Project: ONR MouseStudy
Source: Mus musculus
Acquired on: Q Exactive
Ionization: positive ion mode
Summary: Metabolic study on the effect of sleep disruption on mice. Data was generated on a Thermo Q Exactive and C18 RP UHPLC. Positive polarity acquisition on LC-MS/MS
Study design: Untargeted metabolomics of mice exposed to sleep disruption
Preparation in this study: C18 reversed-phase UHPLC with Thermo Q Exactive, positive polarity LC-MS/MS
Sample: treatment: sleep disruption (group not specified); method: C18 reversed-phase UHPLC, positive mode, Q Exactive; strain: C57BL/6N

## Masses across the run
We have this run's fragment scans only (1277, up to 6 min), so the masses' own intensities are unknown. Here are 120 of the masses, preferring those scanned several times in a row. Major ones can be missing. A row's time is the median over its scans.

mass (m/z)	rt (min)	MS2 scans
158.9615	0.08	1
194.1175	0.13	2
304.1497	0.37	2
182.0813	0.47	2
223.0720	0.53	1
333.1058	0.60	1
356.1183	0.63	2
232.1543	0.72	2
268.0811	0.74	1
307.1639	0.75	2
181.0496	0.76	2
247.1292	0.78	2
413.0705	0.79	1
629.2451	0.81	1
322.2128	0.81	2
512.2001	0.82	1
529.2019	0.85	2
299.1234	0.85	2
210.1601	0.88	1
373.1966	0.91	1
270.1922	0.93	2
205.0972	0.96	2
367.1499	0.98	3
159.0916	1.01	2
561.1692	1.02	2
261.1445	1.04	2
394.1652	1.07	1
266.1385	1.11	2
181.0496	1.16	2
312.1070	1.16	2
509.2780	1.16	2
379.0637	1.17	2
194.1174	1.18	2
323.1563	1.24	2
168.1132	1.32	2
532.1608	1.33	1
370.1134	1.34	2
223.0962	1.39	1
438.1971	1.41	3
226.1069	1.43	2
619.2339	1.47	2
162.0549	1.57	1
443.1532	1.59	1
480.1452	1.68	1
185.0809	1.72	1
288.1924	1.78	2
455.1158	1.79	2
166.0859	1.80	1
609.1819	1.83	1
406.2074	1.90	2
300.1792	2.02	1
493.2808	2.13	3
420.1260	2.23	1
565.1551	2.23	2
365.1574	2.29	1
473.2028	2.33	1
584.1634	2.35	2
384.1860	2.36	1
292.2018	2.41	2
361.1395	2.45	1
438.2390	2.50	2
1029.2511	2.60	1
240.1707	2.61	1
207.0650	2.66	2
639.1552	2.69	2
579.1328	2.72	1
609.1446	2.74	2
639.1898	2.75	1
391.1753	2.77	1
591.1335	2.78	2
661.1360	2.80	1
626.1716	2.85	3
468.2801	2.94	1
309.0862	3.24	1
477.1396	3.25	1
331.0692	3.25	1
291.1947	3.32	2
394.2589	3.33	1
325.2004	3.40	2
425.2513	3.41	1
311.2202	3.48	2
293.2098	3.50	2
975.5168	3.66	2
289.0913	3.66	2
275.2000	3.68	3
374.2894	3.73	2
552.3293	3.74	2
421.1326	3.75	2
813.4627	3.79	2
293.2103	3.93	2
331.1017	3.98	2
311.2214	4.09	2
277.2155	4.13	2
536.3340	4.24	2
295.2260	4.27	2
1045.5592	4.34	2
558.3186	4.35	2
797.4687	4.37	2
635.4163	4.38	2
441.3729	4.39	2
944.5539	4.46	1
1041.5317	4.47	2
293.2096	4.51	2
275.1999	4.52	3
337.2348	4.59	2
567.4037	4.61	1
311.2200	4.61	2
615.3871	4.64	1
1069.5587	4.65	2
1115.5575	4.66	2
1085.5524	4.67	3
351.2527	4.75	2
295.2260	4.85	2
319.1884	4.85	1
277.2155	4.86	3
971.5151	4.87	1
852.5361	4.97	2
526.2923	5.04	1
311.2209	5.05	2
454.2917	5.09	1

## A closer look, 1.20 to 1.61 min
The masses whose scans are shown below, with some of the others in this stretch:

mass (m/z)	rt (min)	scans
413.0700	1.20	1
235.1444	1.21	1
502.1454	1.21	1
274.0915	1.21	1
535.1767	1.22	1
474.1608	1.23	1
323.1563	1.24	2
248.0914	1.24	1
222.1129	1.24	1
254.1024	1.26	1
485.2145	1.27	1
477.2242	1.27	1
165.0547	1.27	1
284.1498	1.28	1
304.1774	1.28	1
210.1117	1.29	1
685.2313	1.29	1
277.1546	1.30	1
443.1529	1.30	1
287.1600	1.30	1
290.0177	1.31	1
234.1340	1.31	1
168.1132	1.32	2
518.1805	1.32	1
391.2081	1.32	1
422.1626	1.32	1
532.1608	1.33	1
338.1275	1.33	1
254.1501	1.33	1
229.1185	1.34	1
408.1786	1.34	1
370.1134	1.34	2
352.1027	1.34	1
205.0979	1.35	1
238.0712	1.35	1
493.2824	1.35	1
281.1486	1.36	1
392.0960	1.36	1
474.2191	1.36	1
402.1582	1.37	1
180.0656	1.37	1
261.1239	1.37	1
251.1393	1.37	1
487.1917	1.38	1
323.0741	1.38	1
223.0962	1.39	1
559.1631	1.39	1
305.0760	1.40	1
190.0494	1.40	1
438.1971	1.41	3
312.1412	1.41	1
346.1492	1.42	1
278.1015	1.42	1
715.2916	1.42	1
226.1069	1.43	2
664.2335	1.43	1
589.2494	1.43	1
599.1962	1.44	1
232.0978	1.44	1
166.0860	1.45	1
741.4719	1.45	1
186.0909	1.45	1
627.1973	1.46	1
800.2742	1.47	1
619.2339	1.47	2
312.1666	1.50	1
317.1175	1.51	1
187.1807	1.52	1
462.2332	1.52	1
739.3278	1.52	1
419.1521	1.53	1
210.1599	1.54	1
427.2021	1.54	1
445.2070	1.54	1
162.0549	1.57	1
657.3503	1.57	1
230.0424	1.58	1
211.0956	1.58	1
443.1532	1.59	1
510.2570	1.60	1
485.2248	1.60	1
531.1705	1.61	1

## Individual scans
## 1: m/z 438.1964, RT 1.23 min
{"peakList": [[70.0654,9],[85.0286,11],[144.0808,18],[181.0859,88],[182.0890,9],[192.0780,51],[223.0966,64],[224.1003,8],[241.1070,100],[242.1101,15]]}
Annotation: Ion C18H32NO11+, likely [M+NH4]+ of C18H28O11; structure open. Estimated probability 0.97.
Peak formulas, by exact mass:
85.0286: C4H5O2+
181.0859: C10H13O3+
192.0780: C11H12O3+•
223.0966: C12H15O4+
241.1070: C12H17O5+

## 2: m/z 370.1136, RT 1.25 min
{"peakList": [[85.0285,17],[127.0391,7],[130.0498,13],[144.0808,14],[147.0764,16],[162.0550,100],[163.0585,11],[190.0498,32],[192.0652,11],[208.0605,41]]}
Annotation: Ion C16H20NO9+, likely [M+H]+ of C16H19NO9; structure open. Estimated probability 0.95.
Peak formulas, by exact mass:
85.0285: C4H5O2+
127.0391: C6H7O3+
130.0498: C5H8NO3+
144.0808: C10H10N+
162.0550: C9H8NO2+
190.0498: C10H8NO3+
192.0652: C10H10NO3+
208.0605: C10H10NO4+
Ranked candidates for C16H19NO9 [M+H]+:
7-hydroxy-2-oxindole-3-acetic acid beta-glucoside, O=C(O)CC1C(=O)Nc2c(OC3OC(CO)C(O)C(O)C3O)cccc21: 0.14
other: 0.86

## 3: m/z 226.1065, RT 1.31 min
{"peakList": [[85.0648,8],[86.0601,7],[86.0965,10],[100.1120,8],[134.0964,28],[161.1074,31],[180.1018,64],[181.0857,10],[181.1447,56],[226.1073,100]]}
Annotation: Ion C11H16NO4+, likely [M+H]+ of C11H15NO4; structure open. Estimated probability 0.74.
Peak formulas, by exact mass:
85.0648: C5H9O+
86.0601: C4H8NO+
86.0965: C5H12N+
134.0964: C9H12N+
180.1018: C10H14NO2+
181.0857: C10H13O3+
226.1073: C11H16NO4+ precursor

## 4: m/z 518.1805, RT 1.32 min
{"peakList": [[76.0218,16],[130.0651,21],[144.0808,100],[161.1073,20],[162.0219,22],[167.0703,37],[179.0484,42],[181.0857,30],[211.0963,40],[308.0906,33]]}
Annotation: Ion C21H32N3O10S+, likely [M+H]+ of C21H31N3O10S; structure open. Estimated probability 0.95. Likely class: Carboxylic acids and derivatives.
Peak formulas, by exact mass:
76.0218: C2H6NS+
130.0651: C9H8N+
144.0808: C10H10N+
161.1073: C10H13N2+
162.0219: C5H8NO3S+
167.0703: C9H11O3+
181.0857: C10H13O3+
211.0963: C11H15O4+
Ranked candidates for C21H31N3O10S [M+H]+:
COc1cc(C(CCO)SCC(NC(=O)CCC(N)C(=O)O)C(=O)NCC(=O)O)cc(OC)c1O (in silico): 0.16
COc1cc(C(SCC(NC(=O)CCC(N)C(=O)O)C(=O)NCC(=O)O)C(C)O)cc(OC)c1O (in silico): 0.03
other: 0.81

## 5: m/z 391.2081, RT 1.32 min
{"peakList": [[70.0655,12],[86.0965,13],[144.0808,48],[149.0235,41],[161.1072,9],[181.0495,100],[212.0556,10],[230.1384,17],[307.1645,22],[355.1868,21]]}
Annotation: Ion C17H31N2O8+, likely [M+H]+ of C17H30N2O8; structure open. Estimated probability 0.82. Likely class: Carboxylic acids and derivatives. This scan alone may not settle the call.
Peak formulas, by exact mass:
70.0655: C4H8N+
86.0965: C5H12N+
144.0808: C10H10N+
149.0235: C8H5O3+
161.1072: C10H13N2+
181.0495: C9H9O4+
212.0556: C9H10NO5+
230.1384: C11H20NO4+
307.1645: C16H23N2O4+
355.1868: C17H27N2O6+
Ranked candidates for C17H30N2O8 [M+H]+:
CC(C)CC(NCC(=O)C(O)C(O)C(O)CO)C(=O)N1CCCC1C(=O)O (in silico): 0.12
other: 0.88

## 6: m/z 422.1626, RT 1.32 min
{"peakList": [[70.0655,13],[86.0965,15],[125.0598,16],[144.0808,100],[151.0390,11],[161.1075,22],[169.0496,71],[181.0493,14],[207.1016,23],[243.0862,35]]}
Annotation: Tentative composition C17H28NO11+. This scan alone may not settle the call. Estimated probability 0.59.
Peak formulas, by exact mass:
125.0598: C7H9O2+
151.0390: C8H7O3+
169.0496: C8H9O4+
181.0493: C9H9O4+
207.1016: C12H15O3+
243.0862: C11H15O6+

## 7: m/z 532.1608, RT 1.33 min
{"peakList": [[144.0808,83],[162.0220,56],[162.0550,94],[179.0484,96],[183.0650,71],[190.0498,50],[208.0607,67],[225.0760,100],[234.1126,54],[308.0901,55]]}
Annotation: Fragments with one fitting formula: 144.0808 C10H10N+. No formula scored well. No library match.

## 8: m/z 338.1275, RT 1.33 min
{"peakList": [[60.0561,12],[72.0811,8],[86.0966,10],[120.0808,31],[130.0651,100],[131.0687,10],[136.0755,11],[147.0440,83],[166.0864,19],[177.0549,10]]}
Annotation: Fragments with one fitting formula: 130.0651 C9H8N+, 120.0808 C8H10N+, 86.0966 C5H12N+, 72.0811 C4H10N+. No formula scored well. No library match.

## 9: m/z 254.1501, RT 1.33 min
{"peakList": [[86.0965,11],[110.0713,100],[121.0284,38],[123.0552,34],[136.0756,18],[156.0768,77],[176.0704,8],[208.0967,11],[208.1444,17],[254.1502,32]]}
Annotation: [M+H]+ of C12H19N3O3; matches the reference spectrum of C(Cc1c[nH]cn1)(NC(=O)CCCCC)C(=O)O.
Peak formulas, by exact mass:
86.0965: C5H12N+
110.0713: C5H8N3+ histidine immonium
121.0284: C7H5O2+
123.0552: C6H7N2O+
136.0756: C8H10NO+
156.0768: C6H10N3O2+ (piece *NC(Cc1c[nH]cn1)C(=O)O)
176.0704: C10H10NO2+
208.0967: C11H14NO3+
208.1444: C11H18N3O+
254.1502: C12H20N3O3+ precursor

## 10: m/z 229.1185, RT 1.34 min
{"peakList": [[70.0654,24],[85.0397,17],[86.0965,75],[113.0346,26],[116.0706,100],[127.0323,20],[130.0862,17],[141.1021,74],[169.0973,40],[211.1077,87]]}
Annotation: Ion C10H17N2O4+, likely [M+H]+ of C10H16N2O4; structure open. Estimated probability 0.94. Likely class: Carboxylic acids and derivatives.
Peak formulas, by exact mass:
70.0654: C4H8N+
85.0397: C3H5N2O+
86.0965: C5H12N+
113.0346: C4H5N2O2+
116.0706: C5H10NO2+
130.0862: C6H12NO2+
141.1021: C7H13N2O+
169.0973: C8H13N2O2+
211.1077: C10H15N2O3+
Ranked candidates for C10H16N2O4 [M+H]+:
CC(C)CC1NC(=O)C(CC(=O)O)NC1=O: 0.17
2-(5-butan-2-yl-3,6-dioxopiperazin-2-yl)acetic acid, CCC(C)C1NC(=O)C(CC(=O)O)NC1=O (in silico): 0.04
other: 0.79

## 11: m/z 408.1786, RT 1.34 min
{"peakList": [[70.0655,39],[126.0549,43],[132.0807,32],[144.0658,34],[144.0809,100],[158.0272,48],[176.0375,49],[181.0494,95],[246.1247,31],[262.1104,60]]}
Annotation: Tentative composition C16H30N3O7S+. The call may need more than this one scan. Estimated probability 0.54.
Peak formulas, by exact mass:
70.0655: C4H8N+
126.0549: C6H8NO2+
132.0807: C9H10N+
144.0658: C6H10NO3+
144.0809: C10H10N+
158.0272: C6H8NO2S+
176.0375: C6H10NO3S+
181.0494: C9H9O4+
246.1247: C13H16N3O2+
262.1104: C11H20NO4S+

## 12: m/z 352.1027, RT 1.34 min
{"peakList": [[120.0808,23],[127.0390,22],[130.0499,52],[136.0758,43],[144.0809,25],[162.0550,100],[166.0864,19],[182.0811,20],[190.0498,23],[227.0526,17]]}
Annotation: Ion formula C16H18NO8+; adduct and structure open. This ion alone may not settle the call. Estimated probability 0.95.
Peak formulas, by exact mass:
120.0808: C8H10N+
127.0390: C6H7O3+
130.0499: C5H8NO3+
136.0758: C8H10NO+
144.0809: C10H10N+
162.0550: C9H8NO2+
166.0864: C9H12NO2+
182.0811: C9H12NO3+
190.0498: C10H8NO3+

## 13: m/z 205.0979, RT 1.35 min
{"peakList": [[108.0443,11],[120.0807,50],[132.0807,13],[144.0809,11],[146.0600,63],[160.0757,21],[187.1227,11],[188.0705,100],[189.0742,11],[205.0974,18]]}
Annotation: Ion formula C11H13N2O2+; adduct and structure open. Estimated probability 1.00.
Peak formulas, by exact mass:
108.0443: C6H6NO+
120.0807: C8H10N+
132.0807: C9H10N+
144.0809: C10H10N+
146.0600: C9H8NO+
160.0757: C10H10NO+
188.0705: C11H10NO2+
205.0974: C11H13N2O2+ precursor
Ranked candidates for C11H12N2O2 [M+H]+:
O=C1CNC(=O)C(Cc2ccccc2)N1: 0.10
other: 0.90

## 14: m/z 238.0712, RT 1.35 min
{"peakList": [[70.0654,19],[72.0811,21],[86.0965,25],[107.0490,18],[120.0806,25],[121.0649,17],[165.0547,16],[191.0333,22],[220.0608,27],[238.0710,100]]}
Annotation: Ion formula C11H12NO5+; adduct and structure open. Estimated probability 0.91.
Peak formulas, by exact mass:
70.0654: C4H8N+
107.0490: C7H7O+
120.0806: C8H10N+
121.0649: C8H9O+
165.0547: C9H9O3+
191.0333: C10H7O4+
220.0608: C11H10NO4+
238.0710: C11H12NO5+ precursor

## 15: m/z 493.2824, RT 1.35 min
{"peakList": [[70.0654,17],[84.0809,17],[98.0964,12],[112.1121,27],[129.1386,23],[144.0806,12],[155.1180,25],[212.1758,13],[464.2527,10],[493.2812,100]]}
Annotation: Fragments with one fitting formula: 144.0806 C10H10N+, 129.1386 C7H17N2+, 112.1121 C7H14N+, 98.0964 C6H12N+, 84.0809 C5H10N+, 70.0654 C4H8N+. Candidate ion formulas, none certain: C25H41N4O4S+ 0.20; C28H37N4O4+ 0.16. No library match.

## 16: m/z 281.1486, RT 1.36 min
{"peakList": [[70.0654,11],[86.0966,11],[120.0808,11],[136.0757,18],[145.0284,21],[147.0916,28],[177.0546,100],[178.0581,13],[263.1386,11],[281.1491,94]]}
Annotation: Ion C14H21N2O4+, likely [M+H]+ of C14H20N2O4; structure open. This scan alone may not settle the call. Estimated probability 0.72.
Peak formulas, by exact mass:
70.0654: C4H8N+
86.0966: C5H12N+
120.0808: C8H10N+
136.0757: C8H10NO+
145.0284: C9H5O2+
147.0916: C9H11N2+
177.0546: C10H9O3+
263.1386: C14H19N2O3+
281.1491: C14H21N2O4+ precursor

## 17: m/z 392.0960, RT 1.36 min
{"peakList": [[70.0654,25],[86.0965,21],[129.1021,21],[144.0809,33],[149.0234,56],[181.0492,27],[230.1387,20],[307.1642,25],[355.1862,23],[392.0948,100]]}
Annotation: Comes out with scan 2, and together they fit one molecule, C16H19NO9, as [M+H]+ there and [M+Na]+ here. The ion is then C16H19NNaO9+.
Peak formulas, by exact mass:
70.0654: C4H8N+
86.0965: C5H12N+
144.0809: C10H10N+
149.0234: C8H5O3+
181.0492: C9H9O4+
392.0948: C16H19NNaO9+ precursor

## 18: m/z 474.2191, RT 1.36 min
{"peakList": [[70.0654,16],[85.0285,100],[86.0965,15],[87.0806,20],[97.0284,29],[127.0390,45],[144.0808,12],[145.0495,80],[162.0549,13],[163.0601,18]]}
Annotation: Ion C18H36NO13+, likely [M+NH4]+ of C18H32O13; structure open. Estimated probability 0.97. Likely class: Fatty Acyls.
Peak formulas, by exact mass:
85.0285: C4H5O2+
87.0806: C5H11O+
97.0284: C5H5O2+
127.0390: C6H7O3+
145.0495: C6H9O4+
162.0549: C9H8NO2+
163.0601: C6H11O5+

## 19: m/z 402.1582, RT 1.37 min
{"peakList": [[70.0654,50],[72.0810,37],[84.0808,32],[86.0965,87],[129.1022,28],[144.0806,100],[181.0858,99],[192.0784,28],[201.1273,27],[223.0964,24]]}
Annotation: Fragments with one fitting formula: 144.0806 C10H10N+, 86.0965 C5H12N+, 84.0808 C5H10N+, 72.0810 C4H10N+, 70.0654 C4H8N+. Candidate ion formulas, none certain: C20H25N3O4P+ 0.49; C21H25ClN3O3+ 0.47. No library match.

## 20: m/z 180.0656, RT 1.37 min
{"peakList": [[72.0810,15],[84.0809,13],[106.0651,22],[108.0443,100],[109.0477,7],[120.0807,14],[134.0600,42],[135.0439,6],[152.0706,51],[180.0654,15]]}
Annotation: Ion formula C9H10NO3+; adduct and structure open. Estimated probability 0.99.
Peak formulas, by exact mass:
106.0651: C7H8N+
108.0443: C6H6NO+
134.0600: C8H8NO+
135.0439: C8H7O2+
152.0706: C8H10NO2+
180.0654: C9H10NO3+ precursor
Ranked candidates:
2-[2-formyl-5-(hydroxymethyl)pyrrol-1-yl]propanoic acid, CC(C(=O)O)n1c(C=O)ccc1CO as [M+H-H2O]+ (in silico): 0.12
CC1C(=O)OCc2ccc(C=O)n21 as [M+H]+: 0.08
other: 0.80

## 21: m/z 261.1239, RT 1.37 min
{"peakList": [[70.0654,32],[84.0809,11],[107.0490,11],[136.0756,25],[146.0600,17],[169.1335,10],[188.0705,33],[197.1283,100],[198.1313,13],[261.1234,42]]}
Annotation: Tentative composition C14H17N2O3+. Estimated probability 0.80.
Peak formulas, by exact mass:
70.0654: C4H8N+
84.0809: C5H10N+
107.0490: C7H7O+
136.0756: C8H10NO+
146.0600: C9H8NO+
188.0705: C11H10NO2+
261.1234: C14H17N2O3+ precursor

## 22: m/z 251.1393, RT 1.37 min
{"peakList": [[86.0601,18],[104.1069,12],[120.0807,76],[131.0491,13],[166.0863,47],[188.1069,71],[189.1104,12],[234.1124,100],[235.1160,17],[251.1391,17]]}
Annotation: Ion C13H19N2O3+, likely [M+H]+ of C13H18N2O3; structure open. Estimated probability 0.93. Likely class: Carboxylic acids and derivatives.
Peak formulas, by exact mass:
86.0601: C4H8NO+
104.1069: C5H14NO+
120.0807: C8H10N+
131.0491: C9H7O+
166.0863: C9H12NO2+
188.1069: C12H14NO+
234.1124: C13H16NO3+
251.1391: C13H19N2O3+ precursor
Ranked candidates for C13H18N2O3 [M+H]+:
2-(4-aminobutanoylamino)-3-phenylpropanoic acid, NCCCC(=O)NC(Cc1ccccc1)C(=O)O (in silico): 0.21
other: 0.79

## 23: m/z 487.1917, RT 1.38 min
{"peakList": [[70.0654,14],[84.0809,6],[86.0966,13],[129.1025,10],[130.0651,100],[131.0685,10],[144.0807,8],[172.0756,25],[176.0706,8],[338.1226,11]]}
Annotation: Ion C21H31N2O11+, likely [M+NH4]+ of C21H27NO11; structure open. Estimated probability 0.98.
Peak formulas, by exact mass:
70.0654: C4H8N+
84.0809: C5H10N+
86.0966: C5H12N+
129.1025: C6H13N2O+
130.0651: C9H8N+
144.0807: C10H10N+
172.0756: C11H10NO+
176.0706: C10H10NO2+
338.1226: C16H20NO7+

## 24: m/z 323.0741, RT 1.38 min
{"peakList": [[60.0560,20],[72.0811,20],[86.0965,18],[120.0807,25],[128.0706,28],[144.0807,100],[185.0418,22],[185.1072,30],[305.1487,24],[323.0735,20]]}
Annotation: Fragments with one fitting formula: 144.0807 C10H10N+, 120.0807 C8H10N+, 86.0965 C5H12N+, 72.0811 C4H10N+. No formula scored well. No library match.

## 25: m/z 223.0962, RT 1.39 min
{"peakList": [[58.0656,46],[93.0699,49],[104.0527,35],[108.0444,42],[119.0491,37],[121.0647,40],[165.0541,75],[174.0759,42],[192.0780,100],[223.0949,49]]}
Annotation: Ion formula C12H15O4+; adduct and structure open. Estimated probability 0.97.
Peak formulas, by exact mass:
93.0699: C7H9+
119.0491: C8H7O+
121.0647: C8H9O+
165.0541: C9H9O3+
192.0780: C11H12O3+•
223.0949: C12H15O4+ precursor

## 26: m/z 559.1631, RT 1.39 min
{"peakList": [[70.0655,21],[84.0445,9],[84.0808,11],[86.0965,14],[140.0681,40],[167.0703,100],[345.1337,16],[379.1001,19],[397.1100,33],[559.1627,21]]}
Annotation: Losses from the precursor: C6H10O5 to 397.1100, C6H12O6 to 379.1001. Fragments with one fitting formula: 86.0965 C5H12N+, 84.0808 C5H10N+, 84.0445 C4H6NO+, 70.0655 C4H8N+. No formula scored well. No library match.

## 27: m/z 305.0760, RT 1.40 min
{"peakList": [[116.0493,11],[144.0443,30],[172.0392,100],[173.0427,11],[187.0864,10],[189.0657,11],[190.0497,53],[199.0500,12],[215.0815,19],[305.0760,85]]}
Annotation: Tentatively 2-(2-oxo-1,2-dihydroquinoline-4-carboxamido)succinic acid, O=C(O)CC(NC(=O)c1cc(O)nc2ccccc12)C(=O)O or a related isomer (C14H12N2O6, [M+H]+). Estimated probability 0.51. Likely class: Carboxylic acids and derivatives.
Peak formulas, by exact mass:
116.0493: C8H6N+
144.0443: C9H6NO+
172.0392: C10H6NO2+
187.0864: C11H11N2O+
189.0657: C10H9N2O2+
190.0497: C10H8NO3+
199.0500: C11H7N2O2+
215.0815: C12H11N2O2+
305.0760: C14H13N2O6+ precursor
Ranked candidates for C14H12N2O6 [M+H]+:
2-(2-oxo-1,2-dihydroquinoline-4-carboxamido)succinic acid, O=C(O)CC(NC(=O)c1cc(O)nc2ccccc12)C(=O)O: 0.30
other: 0.70

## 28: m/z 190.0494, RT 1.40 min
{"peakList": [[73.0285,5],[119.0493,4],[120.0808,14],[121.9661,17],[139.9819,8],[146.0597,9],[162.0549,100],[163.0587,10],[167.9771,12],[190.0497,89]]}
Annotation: Ion formula C10H8NO3+; adduct and structure open. May be an in-source fragment. Estimated probability 0.91.
Peak formulas, by exact mass:
119.0493: C8H7O+
146.0597: C9H8NO+
162.0549: C9H8NO2+
190.0497: C10H8NO3+ precursor

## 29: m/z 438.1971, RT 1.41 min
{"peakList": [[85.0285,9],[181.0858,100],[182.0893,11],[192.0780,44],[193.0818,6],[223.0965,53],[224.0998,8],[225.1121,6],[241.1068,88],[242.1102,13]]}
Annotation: Ion C18H32NO11+, likely [M+NH4]+ of C18H28O11; structure open. Estimated probability 0.98.
Peak formulas, by exact mass:
85.0285: C4H5O2+
181.0858: C10H13O3+
192.0780: C11H12O3+•
223.0965: C12H15O4+
225.1121: C12H17O4+
241.1068: C12H17O5+

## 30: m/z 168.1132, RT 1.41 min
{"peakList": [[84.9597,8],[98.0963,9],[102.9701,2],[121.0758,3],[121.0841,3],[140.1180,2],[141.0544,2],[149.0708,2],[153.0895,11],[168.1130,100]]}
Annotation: Ion C8H14N3O+, likely [M+H]+ of C8H13N3O; structure open. Estimated probability 0.71.
Peak formulas, by exact mass:
98.0963: C6H12N+
121.0758: C7H9N2+
140.1180: C7H14N3+
153.0895: C7H11N3O+•
168.1130: C8H14N3O+ precursor

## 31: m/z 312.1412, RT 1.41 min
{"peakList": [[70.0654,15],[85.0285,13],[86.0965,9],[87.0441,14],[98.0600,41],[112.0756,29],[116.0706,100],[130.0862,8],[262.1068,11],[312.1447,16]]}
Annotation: Ion C15H22NO6+, likely [M+H]+ of C15H21NO6; structure open. Estimated probability 0.72.
Peak formulas, by exact mass:
70.0654: C4H8N+
85.0285: C4H5O2+
86.0965: C5H12N+
87.0441: C4H7O2+
98.0600: C5H8NO+
112.0756: C6H10NO+
116.0706: C5H10NO2+
130.0862: C6H12NO2+
262.1068: C14H16NO4+
312.1447: C15H22NO6+ precursor

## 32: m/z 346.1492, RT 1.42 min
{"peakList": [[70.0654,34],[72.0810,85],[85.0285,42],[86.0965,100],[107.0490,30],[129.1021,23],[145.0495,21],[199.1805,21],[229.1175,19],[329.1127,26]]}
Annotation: Ion formula C15H24NO8+; adduct and structure open. Estimated probability 0.98.
Peak formulas, by exact mass:
85.0285: C4H5O2+
107.0490: C7H7O+
145.0495: C6H9O4+

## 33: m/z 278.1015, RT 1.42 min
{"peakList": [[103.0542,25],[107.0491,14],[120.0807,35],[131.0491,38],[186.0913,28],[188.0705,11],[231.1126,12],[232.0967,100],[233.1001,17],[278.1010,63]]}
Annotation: Ion formula C14H16NO5+; adduct and structure open. Estimated probability 1.00. Likely class: Carboxylic acids and derivatives.
Peak formulas, by exact mass:
103.0542: C8H7+
107.0491: C7H7O+
120.0807: C8H10N+
131.0491: C9H7O+
186.0913: C12H12NO+
188.0705: C11H10NO2+
232.0967: C13H14NO3+
278.1010: C14H16NO5+ precursor

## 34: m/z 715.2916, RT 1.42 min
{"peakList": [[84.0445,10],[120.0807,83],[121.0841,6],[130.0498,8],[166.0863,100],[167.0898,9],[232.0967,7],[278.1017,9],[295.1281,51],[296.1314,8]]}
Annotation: Fragments with one fitting formula: 130.0498 C5H8NO3+, 120.0807 C8H10N+, 84.0445 C4H6NO+. No formula scored well. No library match.

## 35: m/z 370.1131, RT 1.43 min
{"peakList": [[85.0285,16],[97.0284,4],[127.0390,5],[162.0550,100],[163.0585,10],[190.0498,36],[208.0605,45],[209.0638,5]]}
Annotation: Ion C16H20NO9+, likely [M+H]+ of C16H19NO9; structure open. Estimated probability 1.00. Likely class: Indoles and derivatives.
Peak formulas, by exact mass:
85.0285: C4H5O2+
97.0284: C5H5O2+
127.0390: C6H7O3+
162.0550: C9H8NO2+
190.0498: C10H8NO3+
208.0605: C10H10NO4+
Ranked candidates for C16H19NO9 [M+H]+:
7-hydroxy-2-oxindole-3-acetic acid beta-glucoside, O=C(O)CC1C(=O)Nc2c(OC3OC(CO)C(O)C(O)C3O)cccc21: 0.15
other: 0.85

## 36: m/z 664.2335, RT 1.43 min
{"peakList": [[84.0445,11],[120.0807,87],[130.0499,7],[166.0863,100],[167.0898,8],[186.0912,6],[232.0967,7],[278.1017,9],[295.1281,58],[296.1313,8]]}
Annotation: Ion C29H35N7NaO10+, likely [M+Na]+ of C29H35N7O10; structure open. Estimated probability 0.90. Likely class: Polypeptides. This ion alone may not settle the call.
Peak formulas, by exact mass:
84.0445: C4H6NO+
120.0807: C8H10N+
130.0499: C5H8NO3+
166.0863: C9H12NO2+
186.0912: C12H12NO+
232.0967: C13H14NO3+

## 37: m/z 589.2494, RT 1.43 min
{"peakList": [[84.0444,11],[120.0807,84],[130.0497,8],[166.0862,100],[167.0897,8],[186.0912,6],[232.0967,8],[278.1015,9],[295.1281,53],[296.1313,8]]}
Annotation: Ion formula C28H37N4O10+; adduct and structure open. Estimated probability 1.00. Likely class: Carboxylic acids and derivatives.
Peak formulas, by exact mass:
84.0444: C4H6NO+
120.0807: C8H10N+
130.0497: C5H8NO3+
166.0862: C9H12NO2+
186.0912: C12H12NO+
232.0967: C13H14NO3+
278.1015: C14H16NO5+
295.1281: C14H19N2O5+

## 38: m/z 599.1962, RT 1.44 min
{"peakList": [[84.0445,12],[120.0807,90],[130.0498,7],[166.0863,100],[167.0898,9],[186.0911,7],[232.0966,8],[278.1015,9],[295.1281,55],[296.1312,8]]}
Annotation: Fragments with one fitting formula: 130.0498 C5H8NO3+, 120.0807 C8H10N+, 84.0445 C4H6NO+. No formula scored well. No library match.

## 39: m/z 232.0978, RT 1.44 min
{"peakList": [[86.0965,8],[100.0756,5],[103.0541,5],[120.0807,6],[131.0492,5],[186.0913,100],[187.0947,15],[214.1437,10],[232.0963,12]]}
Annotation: Ion formula C13H14NO3+; adduct and structure open. Estimated probability 0.99.
Peak formulas, by exact mass:
100.0756: C5H10NO+
103.0541: C8H7+
120.0807: C8H10N+
131.0492: C9H7O+
186.0913: C12H12NO+
232.0963: C13H14NO3+ precursor
Ranked candidates for C13H13NO3 [M+H]+:
O=C(O)C(Cc1ccccc1)N1CC=CC1=O (in silico): 0.08
2-(furan-2-ylamino)-3-phenylpropanoic acid, O=C(O)C(Cc1ccccc1)Nc1ccco1: 0.04
other: 0.88

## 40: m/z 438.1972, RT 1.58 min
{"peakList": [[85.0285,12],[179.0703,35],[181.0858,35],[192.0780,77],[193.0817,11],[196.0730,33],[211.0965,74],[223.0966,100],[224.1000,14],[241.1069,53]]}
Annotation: Ion C18H32NO11+, likely [M+NH4]+ of C18H28O11; structure open. Estimated probability 1.00.
Peak formulas, by exact mass:
85.0285: C4H5O2+
179.0703: C10H11O3+
181.0858: C10H13O3+
192.0780: C11H12O3+•
196.0730: C10H12O4+•
211.0965: C11H15O4+
223.0966: C12H15O4+
241.1069: C12H17O5+

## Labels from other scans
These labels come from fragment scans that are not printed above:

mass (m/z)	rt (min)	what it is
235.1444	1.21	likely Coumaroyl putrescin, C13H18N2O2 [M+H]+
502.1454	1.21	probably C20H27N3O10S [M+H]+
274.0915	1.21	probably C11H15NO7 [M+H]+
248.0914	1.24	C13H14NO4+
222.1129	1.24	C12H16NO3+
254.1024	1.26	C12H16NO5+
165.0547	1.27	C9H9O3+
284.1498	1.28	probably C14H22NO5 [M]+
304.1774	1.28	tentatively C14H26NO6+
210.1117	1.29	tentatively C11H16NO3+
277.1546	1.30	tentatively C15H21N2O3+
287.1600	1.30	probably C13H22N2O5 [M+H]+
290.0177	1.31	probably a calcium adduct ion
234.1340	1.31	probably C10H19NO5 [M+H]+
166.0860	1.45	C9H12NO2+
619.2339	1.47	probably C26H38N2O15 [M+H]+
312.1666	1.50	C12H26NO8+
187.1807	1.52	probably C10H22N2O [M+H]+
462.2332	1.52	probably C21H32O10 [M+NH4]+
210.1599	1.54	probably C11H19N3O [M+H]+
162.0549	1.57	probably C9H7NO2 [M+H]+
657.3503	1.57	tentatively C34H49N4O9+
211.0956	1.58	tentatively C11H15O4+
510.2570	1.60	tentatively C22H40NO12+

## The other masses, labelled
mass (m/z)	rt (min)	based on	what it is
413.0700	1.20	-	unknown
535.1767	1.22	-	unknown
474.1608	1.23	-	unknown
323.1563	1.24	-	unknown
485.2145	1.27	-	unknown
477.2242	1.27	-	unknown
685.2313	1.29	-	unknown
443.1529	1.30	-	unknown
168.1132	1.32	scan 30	probably C8H13N3O [M+H]+
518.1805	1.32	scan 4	probably C21H31N3O10S [M+H]+
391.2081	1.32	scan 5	probably C17H30N2O8 [M+H]+
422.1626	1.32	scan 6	tentatively C17H28NO11+
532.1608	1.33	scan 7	unknown
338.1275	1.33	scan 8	unknown
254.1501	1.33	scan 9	putatively CCCCCC(=O)NC(Cc1c[nH]cn1)C(=O)O, C12H19N3O3 [M+H]+
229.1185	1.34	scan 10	probably C10H16N2O4 [M+H]+
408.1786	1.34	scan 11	tentatively C16H30N3O7S+
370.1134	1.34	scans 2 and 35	probably C16H19NO9 [M+H]+
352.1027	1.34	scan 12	probably C16H18NO8+
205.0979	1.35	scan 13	C11H13N2O2+
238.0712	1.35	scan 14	C11H12NO5+
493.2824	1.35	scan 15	unknown
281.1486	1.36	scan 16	probably C14H20N2O4 [M+H]+
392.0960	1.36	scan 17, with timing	probably [M+Na]+ of the molecule that gives 370.1134 (C16H19NO9)
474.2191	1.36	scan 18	probably C18H32O13 [M+NH4]+
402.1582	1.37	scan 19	unknown
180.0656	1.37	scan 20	C9H10NO3+
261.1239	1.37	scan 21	tentatively C14H17N2O3+
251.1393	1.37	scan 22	probably C13H18N2O3 [M+H]+
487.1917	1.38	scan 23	probably C21H27NO11 [M+NH4]+
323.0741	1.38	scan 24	unknown
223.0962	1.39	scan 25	C12H15O4+
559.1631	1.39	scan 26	unknown
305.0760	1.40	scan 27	tentatively 2-(2-oxo-1,2-dihydroquinoline-4-carboxamido)succinic acid or an isomer, C14H12N2O6 [M+H]+
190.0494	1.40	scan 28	C10H8NO3+
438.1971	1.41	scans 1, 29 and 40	probably C18H28O11 [M+NH4]+
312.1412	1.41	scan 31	probably C15H21NO6 [M+H]+
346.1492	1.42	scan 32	C15H24NO8+
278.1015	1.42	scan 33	C14H16NO5+
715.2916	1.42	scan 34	unknown
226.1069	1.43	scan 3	probably C11H15NO4 [M+H]+
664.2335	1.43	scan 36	probably C29H35N7O10 [M+Na]+
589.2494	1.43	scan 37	C28H37N4O10+
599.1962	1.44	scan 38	unknown
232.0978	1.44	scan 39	C13H14NO3+
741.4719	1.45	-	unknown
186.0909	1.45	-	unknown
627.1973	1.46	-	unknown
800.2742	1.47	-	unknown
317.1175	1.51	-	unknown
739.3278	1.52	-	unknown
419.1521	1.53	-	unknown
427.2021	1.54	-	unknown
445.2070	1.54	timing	probably [M+H]+ of the molecule that gives 462.2332 (C21H32O10)
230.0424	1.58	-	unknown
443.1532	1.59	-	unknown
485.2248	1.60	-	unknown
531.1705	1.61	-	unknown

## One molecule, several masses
- At 1.34 min, 2 masses probably come from one molecule, C16H19NO9: 370.1134 [M+H]+ and 392.0960 [M+Na]+.
- At 1.52 min, 2 masses probably come from one molecule, C21H32O10: 462.2332 [M+NH4]+ and 445.2070 [M+H]+.